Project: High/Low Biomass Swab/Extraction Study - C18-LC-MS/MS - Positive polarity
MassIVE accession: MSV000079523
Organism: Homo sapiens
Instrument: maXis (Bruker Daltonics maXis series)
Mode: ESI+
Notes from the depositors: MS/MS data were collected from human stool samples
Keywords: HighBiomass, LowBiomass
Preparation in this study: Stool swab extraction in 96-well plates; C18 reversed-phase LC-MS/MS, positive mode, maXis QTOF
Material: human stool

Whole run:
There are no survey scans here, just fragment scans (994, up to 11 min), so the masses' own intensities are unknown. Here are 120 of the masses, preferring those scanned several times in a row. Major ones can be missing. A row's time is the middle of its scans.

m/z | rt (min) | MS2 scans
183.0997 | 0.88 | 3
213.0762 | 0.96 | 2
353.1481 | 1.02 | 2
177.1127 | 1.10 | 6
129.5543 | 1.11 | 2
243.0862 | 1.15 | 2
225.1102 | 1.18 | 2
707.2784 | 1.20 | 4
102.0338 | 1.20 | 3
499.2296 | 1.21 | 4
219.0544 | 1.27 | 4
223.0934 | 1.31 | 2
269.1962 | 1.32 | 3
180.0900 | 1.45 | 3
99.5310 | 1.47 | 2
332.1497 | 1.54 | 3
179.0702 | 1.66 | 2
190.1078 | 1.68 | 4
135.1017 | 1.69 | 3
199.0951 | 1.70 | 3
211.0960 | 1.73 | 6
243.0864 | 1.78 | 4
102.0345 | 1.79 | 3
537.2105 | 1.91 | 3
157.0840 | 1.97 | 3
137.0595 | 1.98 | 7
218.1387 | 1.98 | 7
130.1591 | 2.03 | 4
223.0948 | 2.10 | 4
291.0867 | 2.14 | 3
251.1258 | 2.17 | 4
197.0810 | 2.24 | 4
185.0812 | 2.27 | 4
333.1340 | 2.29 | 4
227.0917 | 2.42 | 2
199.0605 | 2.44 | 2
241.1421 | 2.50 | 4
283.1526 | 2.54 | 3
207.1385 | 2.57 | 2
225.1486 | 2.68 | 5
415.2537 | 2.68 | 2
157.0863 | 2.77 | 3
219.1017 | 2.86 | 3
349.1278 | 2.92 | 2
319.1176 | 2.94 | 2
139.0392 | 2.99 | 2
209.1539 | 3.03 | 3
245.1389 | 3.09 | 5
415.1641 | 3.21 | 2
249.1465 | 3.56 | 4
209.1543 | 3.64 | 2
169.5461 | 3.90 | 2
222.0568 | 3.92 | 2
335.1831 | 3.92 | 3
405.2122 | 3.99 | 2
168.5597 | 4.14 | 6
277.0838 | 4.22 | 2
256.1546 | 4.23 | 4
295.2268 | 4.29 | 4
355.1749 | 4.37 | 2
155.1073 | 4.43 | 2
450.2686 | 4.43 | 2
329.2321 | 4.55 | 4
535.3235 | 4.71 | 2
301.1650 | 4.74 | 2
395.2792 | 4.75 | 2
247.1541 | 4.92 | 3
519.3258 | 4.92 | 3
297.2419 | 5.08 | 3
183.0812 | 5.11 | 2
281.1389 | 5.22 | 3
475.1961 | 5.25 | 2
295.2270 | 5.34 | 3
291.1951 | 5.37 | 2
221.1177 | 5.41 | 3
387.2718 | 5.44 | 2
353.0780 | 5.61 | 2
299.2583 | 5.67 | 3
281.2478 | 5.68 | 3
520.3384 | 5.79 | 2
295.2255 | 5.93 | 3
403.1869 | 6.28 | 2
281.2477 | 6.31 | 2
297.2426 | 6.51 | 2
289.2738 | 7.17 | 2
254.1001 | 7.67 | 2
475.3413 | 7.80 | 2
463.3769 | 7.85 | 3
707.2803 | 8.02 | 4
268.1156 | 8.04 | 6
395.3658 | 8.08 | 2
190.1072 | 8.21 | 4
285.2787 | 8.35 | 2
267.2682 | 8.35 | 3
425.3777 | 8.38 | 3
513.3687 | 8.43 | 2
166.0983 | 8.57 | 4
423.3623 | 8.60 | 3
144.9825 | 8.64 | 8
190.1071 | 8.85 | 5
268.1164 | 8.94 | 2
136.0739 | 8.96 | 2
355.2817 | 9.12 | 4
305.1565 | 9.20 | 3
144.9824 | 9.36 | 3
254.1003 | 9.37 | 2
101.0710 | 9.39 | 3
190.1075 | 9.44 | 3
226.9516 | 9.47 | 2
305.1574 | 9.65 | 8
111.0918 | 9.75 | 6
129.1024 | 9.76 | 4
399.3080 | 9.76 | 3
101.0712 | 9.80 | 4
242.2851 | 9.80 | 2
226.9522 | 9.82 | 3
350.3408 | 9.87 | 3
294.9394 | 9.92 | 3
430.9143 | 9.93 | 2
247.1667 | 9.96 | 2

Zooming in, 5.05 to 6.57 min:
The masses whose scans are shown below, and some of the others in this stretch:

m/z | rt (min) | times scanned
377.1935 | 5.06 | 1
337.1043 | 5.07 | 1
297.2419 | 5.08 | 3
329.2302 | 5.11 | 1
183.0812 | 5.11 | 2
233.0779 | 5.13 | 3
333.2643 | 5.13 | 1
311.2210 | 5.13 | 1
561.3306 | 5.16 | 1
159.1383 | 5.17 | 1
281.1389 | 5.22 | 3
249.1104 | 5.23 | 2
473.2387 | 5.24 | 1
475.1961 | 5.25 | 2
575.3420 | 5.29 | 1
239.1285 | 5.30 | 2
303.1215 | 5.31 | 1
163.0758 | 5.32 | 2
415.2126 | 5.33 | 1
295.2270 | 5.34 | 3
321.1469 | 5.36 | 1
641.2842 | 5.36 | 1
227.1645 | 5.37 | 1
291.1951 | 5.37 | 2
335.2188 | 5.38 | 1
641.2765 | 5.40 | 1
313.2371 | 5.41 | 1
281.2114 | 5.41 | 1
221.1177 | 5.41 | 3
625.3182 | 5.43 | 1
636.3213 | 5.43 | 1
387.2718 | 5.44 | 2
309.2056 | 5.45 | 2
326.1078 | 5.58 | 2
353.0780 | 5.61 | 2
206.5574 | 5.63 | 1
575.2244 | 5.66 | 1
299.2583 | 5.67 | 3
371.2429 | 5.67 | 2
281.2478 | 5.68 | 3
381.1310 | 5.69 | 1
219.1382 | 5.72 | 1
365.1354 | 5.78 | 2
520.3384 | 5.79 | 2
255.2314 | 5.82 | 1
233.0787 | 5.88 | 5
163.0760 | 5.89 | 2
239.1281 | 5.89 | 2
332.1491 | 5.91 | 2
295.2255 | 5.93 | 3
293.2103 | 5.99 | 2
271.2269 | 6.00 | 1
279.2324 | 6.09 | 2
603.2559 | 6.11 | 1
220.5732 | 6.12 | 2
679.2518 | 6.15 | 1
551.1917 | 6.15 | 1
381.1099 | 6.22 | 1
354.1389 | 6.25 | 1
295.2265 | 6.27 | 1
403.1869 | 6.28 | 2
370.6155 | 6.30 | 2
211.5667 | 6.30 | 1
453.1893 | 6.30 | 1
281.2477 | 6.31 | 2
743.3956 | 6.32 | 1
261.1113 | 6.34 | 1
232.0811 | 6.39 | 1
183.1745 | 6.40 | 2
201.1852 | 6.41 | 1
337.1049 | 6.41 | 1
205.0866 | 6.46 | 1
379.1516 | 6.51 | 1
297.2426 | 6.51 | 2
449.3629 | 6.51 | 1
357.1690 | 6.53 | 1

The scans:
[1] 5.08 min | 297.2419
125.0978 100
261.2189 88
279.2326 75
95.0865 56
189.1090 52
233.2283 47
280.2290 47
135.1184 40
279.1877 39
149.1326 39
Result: Ion formula probably C18H33O3+. Some main peaks are unassigned, so the spectrum may be mixed.

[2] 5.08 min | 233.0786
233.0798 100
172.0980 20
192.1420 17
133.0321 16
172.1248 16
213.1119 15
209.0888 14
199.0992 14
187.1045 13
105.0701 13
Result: Ion formula probably C11H14NaO4+. This ion alone may not settle the call. Some main peaks are unassigned, so the spectrum may be mixed.

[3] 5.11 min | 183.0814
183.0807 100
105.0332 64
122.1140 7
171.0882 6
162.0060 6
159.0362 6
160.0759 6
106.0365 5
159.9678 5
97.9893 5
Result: Likely Benzophenone, O=C(c1ccccc1)c1ccccc1 (C13H10O, [M+H]+). Confidence 0.85. Likely class: Benzene and substituted derivatives. A better scan would help confirm this.
Assigned peaks:
- 183.0807 C13H11O+ precursor
- 105.0332 C7H5O+ benzoyl
Ranked candidates for C13H10O [M+H]+:
- Benzophenone, O=C(c1ccccc1)c1ccccc1, p=0.85
- not listed, p=0.15

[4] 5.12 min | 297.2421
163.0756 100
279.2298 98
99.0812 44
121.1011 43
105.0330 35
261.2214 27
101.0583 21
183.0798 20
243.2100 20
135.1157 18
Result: Ion formula probably C18H33O3+.

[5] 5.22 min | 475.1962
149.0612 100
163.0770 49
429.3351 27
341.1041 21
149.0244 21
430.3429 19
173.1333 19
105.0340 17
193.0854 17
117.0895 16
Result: Low-mass fragments fit 173.1333 C13H17+. No confident formula. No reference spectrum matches.

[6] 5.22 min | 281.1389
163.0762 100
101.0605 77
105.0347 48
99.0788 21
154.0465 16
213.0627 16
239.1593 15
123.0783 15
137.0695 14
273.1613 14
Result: Ion C15H21O5+, likely [M+H]+ of C15H20O5; structure open. Some main peaks are unassigned, so the spectrum may be mixed.

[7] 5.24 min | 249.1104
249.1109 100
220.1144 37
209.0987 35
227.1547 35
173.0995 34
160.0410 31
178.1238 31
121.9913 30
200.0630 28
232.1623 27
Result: Ion formula probably C12H18NaO4+. A better scan would help confirm this. Some main peaks are unassigned, so the spectrum may be mixed.

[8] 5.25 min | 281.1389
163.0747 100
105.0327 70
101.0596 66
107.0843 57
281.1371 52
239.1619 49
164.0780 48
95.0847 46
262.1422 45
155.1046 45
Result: Ion formula probably C15H21O5+. Some main peaks are unassigned, so the spectrum may be mixed.

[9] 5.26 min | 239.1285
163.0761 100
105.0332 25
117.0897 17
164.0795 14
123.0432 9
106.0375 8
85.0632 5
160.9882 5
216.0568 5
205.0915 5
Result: Ion C13H19O4+, likely [M+H]+ of C13H18O4; structure open. Confidence 0.89. Likely class: Benzene and substituted derivatives.
Assigned peaks:
- 163.0761 C10H11O2+ (loss of C3H8O2)
- 123.0432 C7H7O2+ (loss of C6H12O2)
- 117.0897 C6H13O2+ (loss of C7H6O2)
- 105.0332 C7H5O+ (loss of C6H14O3)
Ranked candidates for C13H18O4 [M+H]+:
- 1-(2-hydroxypropoxy)propan-2-yl benzoate, CC(O)COCC(C)OC(=O)c1ccccc1, p=0.37
- 1-(1-hydroxypropan-2-yloxy)propan-2-yl benzoate, CC(CO)OCC(C)OC(=O)c1ccccc1, p=0.10
- not listed, p=0.53

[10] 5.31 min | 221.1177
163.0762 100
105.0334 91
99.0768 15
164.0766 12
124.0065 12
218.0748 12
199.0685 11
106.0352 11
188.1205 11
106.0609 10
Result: Ion C13H17O3+, likely [M+H]+ of C13H16O3; structure open. Confidence 0.83. Likely class: Benzene and substituted derivatives.
Assigned peaks:
- 163.0762 C10H11O2+ (loss of C3H6O)
- 105.0334 C7H5O+ (loss of C6H12O2)

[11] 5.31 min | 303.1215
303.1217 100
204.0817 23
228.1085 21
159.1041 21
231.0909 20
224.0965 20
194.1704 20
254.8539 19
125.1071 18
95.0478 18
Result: Ion formula probably C15H20NaO5+. This ion alone may not settle the call. Some main peaks are unassigned, so the spectrum may be mixed.

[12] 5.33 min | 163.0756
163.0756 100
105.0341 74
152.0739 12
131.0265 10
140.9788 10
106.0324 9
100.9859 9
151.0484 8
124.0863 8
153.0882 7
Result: Ion C10H11O2+, likely [M+H]+ of C10H10O2; structure open. Confidence 0.71.
Assigned peaks:
- 163.0756 C10H11O2+ precursor
- 105.0341 C7H5O+ (loss of C3H6O)
Ranked candidates for C10H10O2 [M+H]+:
- Benzoylacetone, CC(=O)CC(=O)c1ccccc1, p=0.29
- 1-(7-methoxycyclohepta-1,3,4,6-tetraen-1-yl)ethanone, COC1=CC=C=CC=C1C(C)=O, p=0.11
- Allyl benzoate, C=CCOC(=O)c1ccccc1, p=0.09
- not listed, p=0.51

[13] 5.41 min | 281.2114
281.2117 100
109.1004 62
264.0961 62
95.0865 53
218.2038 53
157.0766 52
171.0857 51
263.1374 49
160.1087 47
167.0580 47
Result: Ion formula probably C17H29O3+.

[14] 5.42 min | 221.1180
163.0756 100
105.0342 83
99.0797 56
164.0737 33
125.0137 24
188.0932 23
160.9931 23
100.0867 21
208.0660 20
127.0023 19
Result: Ion C13H17O3+, likely [M+H]+ of C13H16O3; structure open.

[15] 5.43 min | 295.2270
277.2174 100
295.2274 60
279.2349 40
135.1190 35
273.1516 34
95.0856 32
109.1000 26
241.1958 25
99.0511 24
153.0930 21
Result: Ion formula C18H31O3+; adduct and structure open. Some main peaks are unassigned, so the spectrum may be mixed.

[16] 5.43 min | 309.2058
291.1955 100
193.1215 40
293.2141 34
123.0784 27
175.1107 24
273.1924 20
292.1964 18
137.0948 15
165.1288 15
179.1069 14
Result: Ion formula probably C18H29O4+. Confidence 0.88.
Assigned peaks:
- 291.1955 C18H27O3+ (loss of H2O)
- 193.1215 C12H17O2+ (loss of C6H12O2)
- 179.1069 C11H15O2+ (loss of C7H14O2)
- 175.1107 C12H15O+ (loss of C6H14O3)
- 165.1288 C11H17O+ (loss of C7H12O3)
- 137.0948 C9H13O+ (loss of C9H16O3)

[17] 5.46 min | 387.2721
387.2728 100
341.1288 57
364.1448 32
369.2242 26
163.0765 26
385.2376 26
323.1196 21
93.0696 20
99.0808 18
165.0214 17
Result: No confident formula. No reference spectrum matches.

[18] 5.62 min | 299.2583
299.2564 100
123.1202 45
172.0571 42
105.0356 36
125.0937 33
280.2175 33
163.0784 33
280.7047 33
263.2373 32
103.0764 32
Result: Ion formula probably C18H35O3+. Some main peaks are unassigned, so the spectrum may be mixed.

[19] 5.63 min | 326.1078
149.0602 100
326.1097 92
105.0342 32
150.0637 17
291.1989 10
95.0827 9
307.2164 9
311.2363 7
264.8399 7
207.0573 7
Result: No confident formula. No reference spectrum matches.

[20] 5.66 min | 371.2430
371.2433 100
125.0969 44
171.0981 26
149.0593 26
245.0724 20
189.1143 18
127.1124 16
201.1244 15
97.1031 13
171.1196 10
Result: Ion formula probably C20H35O6+. This ion alone may not settle the call.

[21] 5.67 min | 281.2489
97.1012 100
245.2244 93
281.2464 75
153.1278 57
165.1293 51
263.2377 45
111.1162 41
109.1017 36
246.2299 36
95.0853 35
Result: Ion formula C18H33O2+; adduct and structure open.

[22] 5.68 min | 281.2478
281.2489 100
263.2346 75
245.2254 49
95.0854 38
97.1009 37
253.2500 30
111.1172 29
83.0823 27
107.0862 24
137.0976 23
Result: Ion formula C18H33O2+; adduct and structure open.

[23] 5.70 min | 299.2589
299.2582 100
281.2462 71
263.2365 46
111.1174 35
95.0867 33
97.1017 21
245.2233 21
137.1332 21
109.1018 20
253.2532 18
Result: Ion formula C18H35O3+; adduct and structure open. Confidence 1.00.
Assigned peaks:
- 299.2582 C18H35O3+ precursor
- 281.2462 C18H33O2+ (loss of H2O)
- 263.2365 C18H31O+ (loss of 2 H2O)
- 253.2532 C17H33O+ (loss of CH2O2)
- 137.1332 C10H17+ (loss of C8H18O3)
- 111.1174 C8H15+ (loss of C10H20O3)
- 109.1018 C8H13+ (loss of C10H22O3)
- 97.1017 C7H13+
- 95.0867 C7H11+

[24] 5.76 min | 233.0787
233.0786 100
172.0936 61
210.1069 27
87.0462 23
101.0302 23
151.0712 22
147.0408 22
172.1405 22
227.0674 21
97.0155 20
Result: Ion formula probably C11H14NaO4+. This ion alone may not settle the call. Some main peaks are unassigned, so the spectrum may be mixed.

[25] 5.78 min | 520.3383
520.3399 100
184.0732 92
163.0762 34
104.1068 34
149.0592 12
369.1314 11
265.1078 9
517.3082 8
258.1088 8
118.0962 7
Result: Level 3: LPC 18:2 | C26H50NO7P | [M+H]+.
Assigned peaks:
- 520.3399 C26H51NO7P+ precursor
- 258.1088 C8H21NO6P+
- 184.0732 C5H15NO4P+
- 163.0762 C10H11O2+
- 149.0592 C9H9O2+
- 104.1068 C5H14NO+

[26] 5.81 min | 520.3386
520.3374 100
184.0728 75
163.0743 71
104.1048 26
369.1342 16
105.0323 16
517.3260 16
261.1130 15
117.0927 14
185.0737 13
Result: Ion formula probably C26H51NO7P+. A better scan would help confirm this. Confidence 0.72.
Assigned peaks:
- 520.3374 C26H51NO7P+ precursor
- 261.1130 C15H17O4+
- 184.0728 C5H15NO4P+
- 163.0743 C10H11O2+
- 105.0323 C7H5O+

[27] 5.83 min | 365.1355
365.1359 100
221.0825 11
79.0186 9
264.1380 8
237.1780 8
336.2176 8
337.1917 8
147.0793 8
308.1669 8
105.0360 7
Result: Ion formula C20H22NaO5+; adduct and structure open. This ion alone may not settle the call.

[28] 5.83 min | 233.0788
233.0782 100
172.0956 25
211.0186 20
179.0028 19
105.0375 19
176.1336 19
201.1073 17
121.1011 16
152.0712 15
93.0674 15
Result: Ion formula probably C11H14NaO4+. This ion alone may not settle the call. Some main peaks are unassigned, so the spectrum may be mixed.

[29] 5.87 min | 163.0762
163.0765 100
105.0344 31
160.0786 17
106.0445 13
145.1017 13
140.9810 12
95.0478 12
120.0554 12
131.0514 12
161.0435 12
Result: Ion formula probably C10H11O2+. May be an in-source fragment.

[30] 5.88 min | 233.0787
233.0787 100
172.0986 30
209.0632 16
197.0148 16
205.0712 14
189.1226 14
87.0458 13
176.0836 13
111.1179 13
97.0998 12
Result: Ion formula probably C11H14NaO4+. This ion alone may not settle the call. Some main peaks are unassigned, so the spectrum may be mixed.

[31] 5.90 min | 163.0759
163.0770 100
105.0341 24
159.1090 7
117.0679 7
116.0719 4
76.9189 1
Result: Ion formula C10H11O2+; adduct and structure open. May be an in-source fragment. Confidence 0.95.
Assigned peaks:
- 163.0770 C10H11O2+ precursor
- 105.0341 C7H5O+ (loss of C3H6O)

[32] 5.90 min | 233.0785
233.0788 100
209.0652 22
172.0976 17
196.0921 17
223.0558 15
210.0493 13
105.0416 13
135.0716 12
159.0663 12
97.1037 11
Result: Ion formula probably C11H14NaO4+. This ion alone may not settle the call. Some main peaks are unassigned, so the spectrum may be mixed.

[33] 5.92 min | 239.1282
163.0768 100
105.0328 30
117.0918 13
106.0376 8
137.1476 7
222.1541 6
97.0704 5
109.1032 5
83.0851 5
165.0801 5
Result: Ion C13H19O4+, likely [M+H]+ of C13H18O4; structure open. Confidence 0.93. Likely class: Benzene and substituted derivatives.
Assigned peaks:
- 163.0768 C10H11O2+ (loss of C3H8O2)
- 117.0918 C6H13O2+ (loss of C7H6O2)
- 105.0328 C7H5O+ (loss of C6H14O3)
- 83.0851 C6H11+ (loss of C7H8O4)
Ranked candidates for C13H18O4 [M+H]+:
- 1-(2-hydroxypropoxy)propan-2-yl benzoate, CC(O)COCC(C)OC(=O)c1ccccc1, p=0.37
- 1-(1-hydroxypropan-2-yloxy)propan-2-yl benzoate, CC(CO)OCC(C)OC(=O)c1ccccc1, p=0.09
- not listed, p=0.54

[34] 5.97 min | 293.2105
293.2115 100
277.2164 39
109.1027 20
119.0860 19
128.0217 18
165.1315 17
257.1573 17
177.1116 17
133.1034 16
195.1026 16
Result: Ion formula probably C18H29O3+. Some main peaks are unassigned, so the spectrum may be mixed.

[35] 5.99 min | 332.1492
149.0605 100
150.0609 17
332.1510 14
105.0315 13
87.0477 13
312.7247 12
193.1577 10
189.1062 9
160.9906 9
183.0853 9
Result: Ion formula probably C18H22NO5+. Confidence 0.54.
Assigned peaks:
- 332.1510 C18H22NO5+ precursor
- 149.0605 C9H9O2+ (loss of C9H13NO3)

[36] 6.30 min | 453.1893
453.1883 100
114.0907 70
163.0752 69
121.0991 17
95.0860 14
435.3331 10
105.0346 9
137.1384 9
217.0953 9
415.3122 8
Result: Low-mass fragments fit 95.0860 C7H11+. No confident formula. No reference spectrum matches.

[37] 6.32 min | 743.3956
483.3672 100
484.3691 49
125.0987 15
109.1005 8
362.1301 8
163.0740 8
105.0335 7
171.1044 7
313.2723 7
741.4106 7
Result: Likely the lipid PI 25:1;O2 (C34H63O15P, [M+H]+). Confidence 0.84.
Assigned peaks:
- 483.3672 C28H51O6+
- 313.2723 C19H37O3+
- 163.0740 C10H11O2+
- 109.1005 C8H13+
- 105.0335 C7H5O+

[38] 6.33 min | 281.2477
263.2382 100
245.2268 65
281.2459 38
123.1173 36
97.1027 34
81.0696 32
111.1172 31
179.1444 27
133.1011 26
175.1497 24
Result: Ion formula C18H33O2+; adduct and structure open. Confidence 1.00. Likely class: Fatty Acyls.
Assigned peaks:
- 281.2459 C18H33O2+ precursor
- 263.2382 C18H31O+ (loss of H2O)
- 245.2268 C18H29+ (loss of 2 H2O)
- 179.1444 C12H19O+ (loss of C6H14O)
- 133.1011 C10H13+
- 123.1173 C9H15+ (loss of C9H18O2)
- 111.1172 C8H15+ (loss of C10H18O2)
- 97.1027 C7H13+ (loss of C11H20O2)
- 81.0696 C6H9+

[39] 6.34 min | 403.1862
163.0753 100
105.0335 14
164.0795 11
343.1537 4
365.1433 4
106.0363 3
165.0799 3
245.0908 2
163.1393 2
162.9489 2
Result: Ion formula probably C21H27N2O6+. Confidence 0.66.
Assigned peaks:
- 343.1537 C20H23O5+ (loss of CH4N2O)
- 163.0753 C10H11O2+
- 105.0335 C7H5O+

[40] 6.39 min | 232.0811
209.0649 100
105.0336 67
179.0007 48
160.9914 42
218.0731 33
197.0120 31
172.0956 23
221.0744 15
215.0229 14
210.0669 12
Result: No confident formula. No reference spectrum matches.

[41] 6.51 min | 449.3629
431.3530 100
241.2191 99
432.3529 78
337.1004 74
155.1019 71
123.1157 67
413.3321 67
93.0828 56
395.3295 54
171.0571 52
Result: Ion formula probably C28H49O4+. Some main peaks are unassigned, so the spectrum may be mixed.

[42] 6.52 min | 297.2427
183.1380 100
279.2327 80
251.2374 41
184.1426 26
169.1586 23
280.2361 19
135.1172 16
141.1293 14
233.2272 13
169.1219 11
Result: Ion formula C18H33O3+; adduct and structure open. Confidence 1.00.
Assigned peaks:
- 279.2327 C18H31O2+ (loss of H2O)
- 251.2374 C17H31O+ (loss of CH2O2)
- 233.2272 C17H29+ (loss of CH2O2 + H2O)
- 183.1380 C11H19O2+ (loss of C7H14O)
- 169.1586 C11H21O+ (loss of C7H12O2)
- 169.1219 C10H17O2+ (loss of C8H16O)
- 135.1172 C10H15+ (loss of C8H18O3)

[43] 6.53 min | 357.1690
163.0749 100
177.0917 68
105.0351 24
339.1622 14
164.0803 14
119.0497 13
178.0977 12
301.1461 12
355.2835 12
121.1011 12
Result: Ion formula probably C21H25O5+. Confidence 0.87.
Assigned peaks:
- 339.1622 C21H23O4+ (loss of H2O)
- 301.1461 C18H21O4+ (loss of C3H4O)
- 177.0917 C11H13O2+ (loss of C10H12O3)
- 163.0749 C10H11O2+ (loss of C11H14O3)
- 121.1011 C9H13+
- 119.0497 C8H7O+
- 105.0351 C7H5O+

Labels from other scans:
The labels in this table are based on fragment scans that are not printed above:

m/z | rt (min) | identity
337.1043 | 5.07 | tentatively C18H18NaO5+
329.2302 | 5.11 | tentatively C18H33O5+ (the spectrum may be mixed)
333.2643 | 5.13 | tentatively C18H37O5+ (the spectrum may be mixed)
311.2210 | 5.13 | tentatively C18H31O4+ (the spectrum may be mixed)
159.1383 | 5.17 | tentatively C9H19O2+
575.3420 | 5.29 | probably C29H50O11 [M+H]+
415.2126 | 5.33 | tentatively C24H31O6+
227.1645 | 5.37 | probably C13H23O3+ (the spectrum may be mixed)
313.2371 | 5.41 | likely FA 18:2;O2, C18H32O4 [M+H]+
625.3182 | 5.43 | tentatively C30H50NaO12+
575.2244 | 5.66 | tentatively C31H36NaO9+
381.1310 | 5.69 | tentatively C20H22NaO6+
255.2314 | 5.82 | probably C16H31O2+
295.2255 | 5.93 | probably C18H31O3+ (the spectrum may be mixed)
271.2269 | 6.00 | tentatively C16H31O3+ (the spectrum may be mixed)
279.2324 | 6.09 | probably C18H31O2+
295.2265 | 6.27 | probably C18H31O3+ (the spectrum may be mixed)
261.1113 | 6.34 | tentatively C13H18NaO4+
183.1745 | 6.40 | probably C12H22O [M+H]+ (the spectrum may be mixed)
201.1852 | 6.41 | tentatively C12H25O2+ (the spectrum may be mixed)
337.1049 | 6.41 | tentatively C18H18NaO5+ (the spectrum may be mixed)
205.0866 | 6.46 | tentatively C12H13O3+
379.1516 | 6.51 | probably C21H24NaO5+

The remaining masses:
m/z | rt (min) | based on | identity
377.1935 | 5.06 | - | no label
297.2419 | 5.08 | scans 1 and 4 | tentatively C18H33O3+ (the spectrum may be mixed)
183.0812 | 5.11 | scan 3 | likely Benzophenone, C13H10O [M+H]+, usually a lab contaminant
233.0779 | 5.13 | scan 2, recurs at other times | tentatively C11H14NaO4+ (the spectrum may be mixed) (perhaps background, or a peak's tail)
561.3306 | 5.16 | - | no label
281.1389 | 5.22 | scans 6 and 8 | probably C15H20O5 [M+H]+ (the spectrum may be mixed)
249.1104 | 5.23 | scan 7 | tentatively C12H18NaO4+ (the spectrum may be mixed)
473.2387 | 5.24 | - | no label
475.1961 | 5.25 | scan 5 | no label
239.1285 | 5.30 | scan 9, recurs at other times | probably C13H18O4 [M+H]+ (perhaps background, or a peak's tail)
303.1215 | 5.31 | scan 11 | tentatively C15H20NaO5+ (the spectrum may be mixed)
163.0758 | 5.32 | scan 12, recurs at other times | probably C10H10O2 [M+H]+ (perhaps background, or a peak's tail)
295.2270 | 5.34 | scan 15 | probably C18H31O3+ (the spectrum may be mixed)
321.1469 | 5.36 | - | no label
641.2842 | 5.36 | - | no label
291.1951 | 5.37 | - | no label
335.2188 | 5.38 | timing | probably [M+Na]+ of the molecule that gives 313.2371 (likely FA 18:2;O2)
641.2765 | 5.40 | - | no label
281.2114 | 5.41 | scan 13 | tentatively C17H29O3+
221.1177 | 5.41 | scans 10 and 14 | probably C13H16O3 [M+H]+
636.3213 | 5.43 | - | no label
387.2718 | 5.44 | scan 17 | no label
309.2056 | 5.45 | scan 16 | tentatively C18H29O4+
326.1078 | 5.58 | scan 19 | no label
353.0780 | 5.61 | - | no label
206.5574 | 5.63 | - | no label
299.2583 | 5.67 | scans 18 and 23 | tentatively C18H35O3+ (the spectrum may be mixed)
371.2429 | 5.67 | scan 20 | tentatively C20H35O6+
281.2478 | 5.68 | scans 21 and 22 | probably C18H33O2+
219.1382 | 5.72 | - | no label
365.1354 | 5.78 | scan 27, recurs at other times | probably C20H22NaO5+ (perhaps background, or a peak's tail)
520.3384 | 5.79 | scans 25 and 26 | LPC 18:2, C26H50NO7P [M+H]+
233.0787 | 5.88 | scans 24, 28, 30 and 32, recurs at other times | tentatively C11H14NaO4+ (the spectrum may be mixed) (perhaps background, or a peak's tail)
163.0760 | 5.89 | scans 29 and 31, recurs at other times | tentatively C10H11O2+ (perhaps background, or a peak's tail)
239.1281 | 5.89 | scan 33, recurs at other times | probably C13H18O4 [M+H]+ (perhaps background, or a peak's tail)
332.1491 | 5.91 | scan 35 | tentatively C18H22NO5+
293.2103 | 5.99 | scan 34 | tentatively C18H29O3+ (the spectrum may be mixed)
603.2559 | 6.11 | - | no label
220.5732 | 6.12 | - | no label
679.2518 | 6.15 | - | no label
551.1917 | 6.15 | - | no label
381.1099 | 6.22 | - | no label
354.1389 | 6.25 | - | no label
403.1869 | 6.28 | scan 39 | tentatively C21H27N2O6+
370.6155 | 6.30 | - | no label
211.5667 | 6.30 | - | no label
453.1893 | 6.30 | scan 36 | no label
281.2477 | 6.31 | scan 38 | C18H33O2+
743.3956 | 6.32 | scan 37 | likely PI 25:1;O2, C34H63O15P [M+H]+
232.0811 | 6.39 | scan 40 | no label
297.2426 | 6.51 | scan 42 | C18H33O3+
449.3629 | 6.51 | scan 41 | tentatively C28H49O4+ (the spectrum may be mixed)
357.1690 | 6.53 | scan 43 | tentatively C21H25O5+

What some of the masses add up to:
- At 5.41 min, 2 masses probably come from one molecule, likely FA 18:2;O2 (C18H32O4): 313.2371 [M+H]+ and 335.2188 [M+Na]+.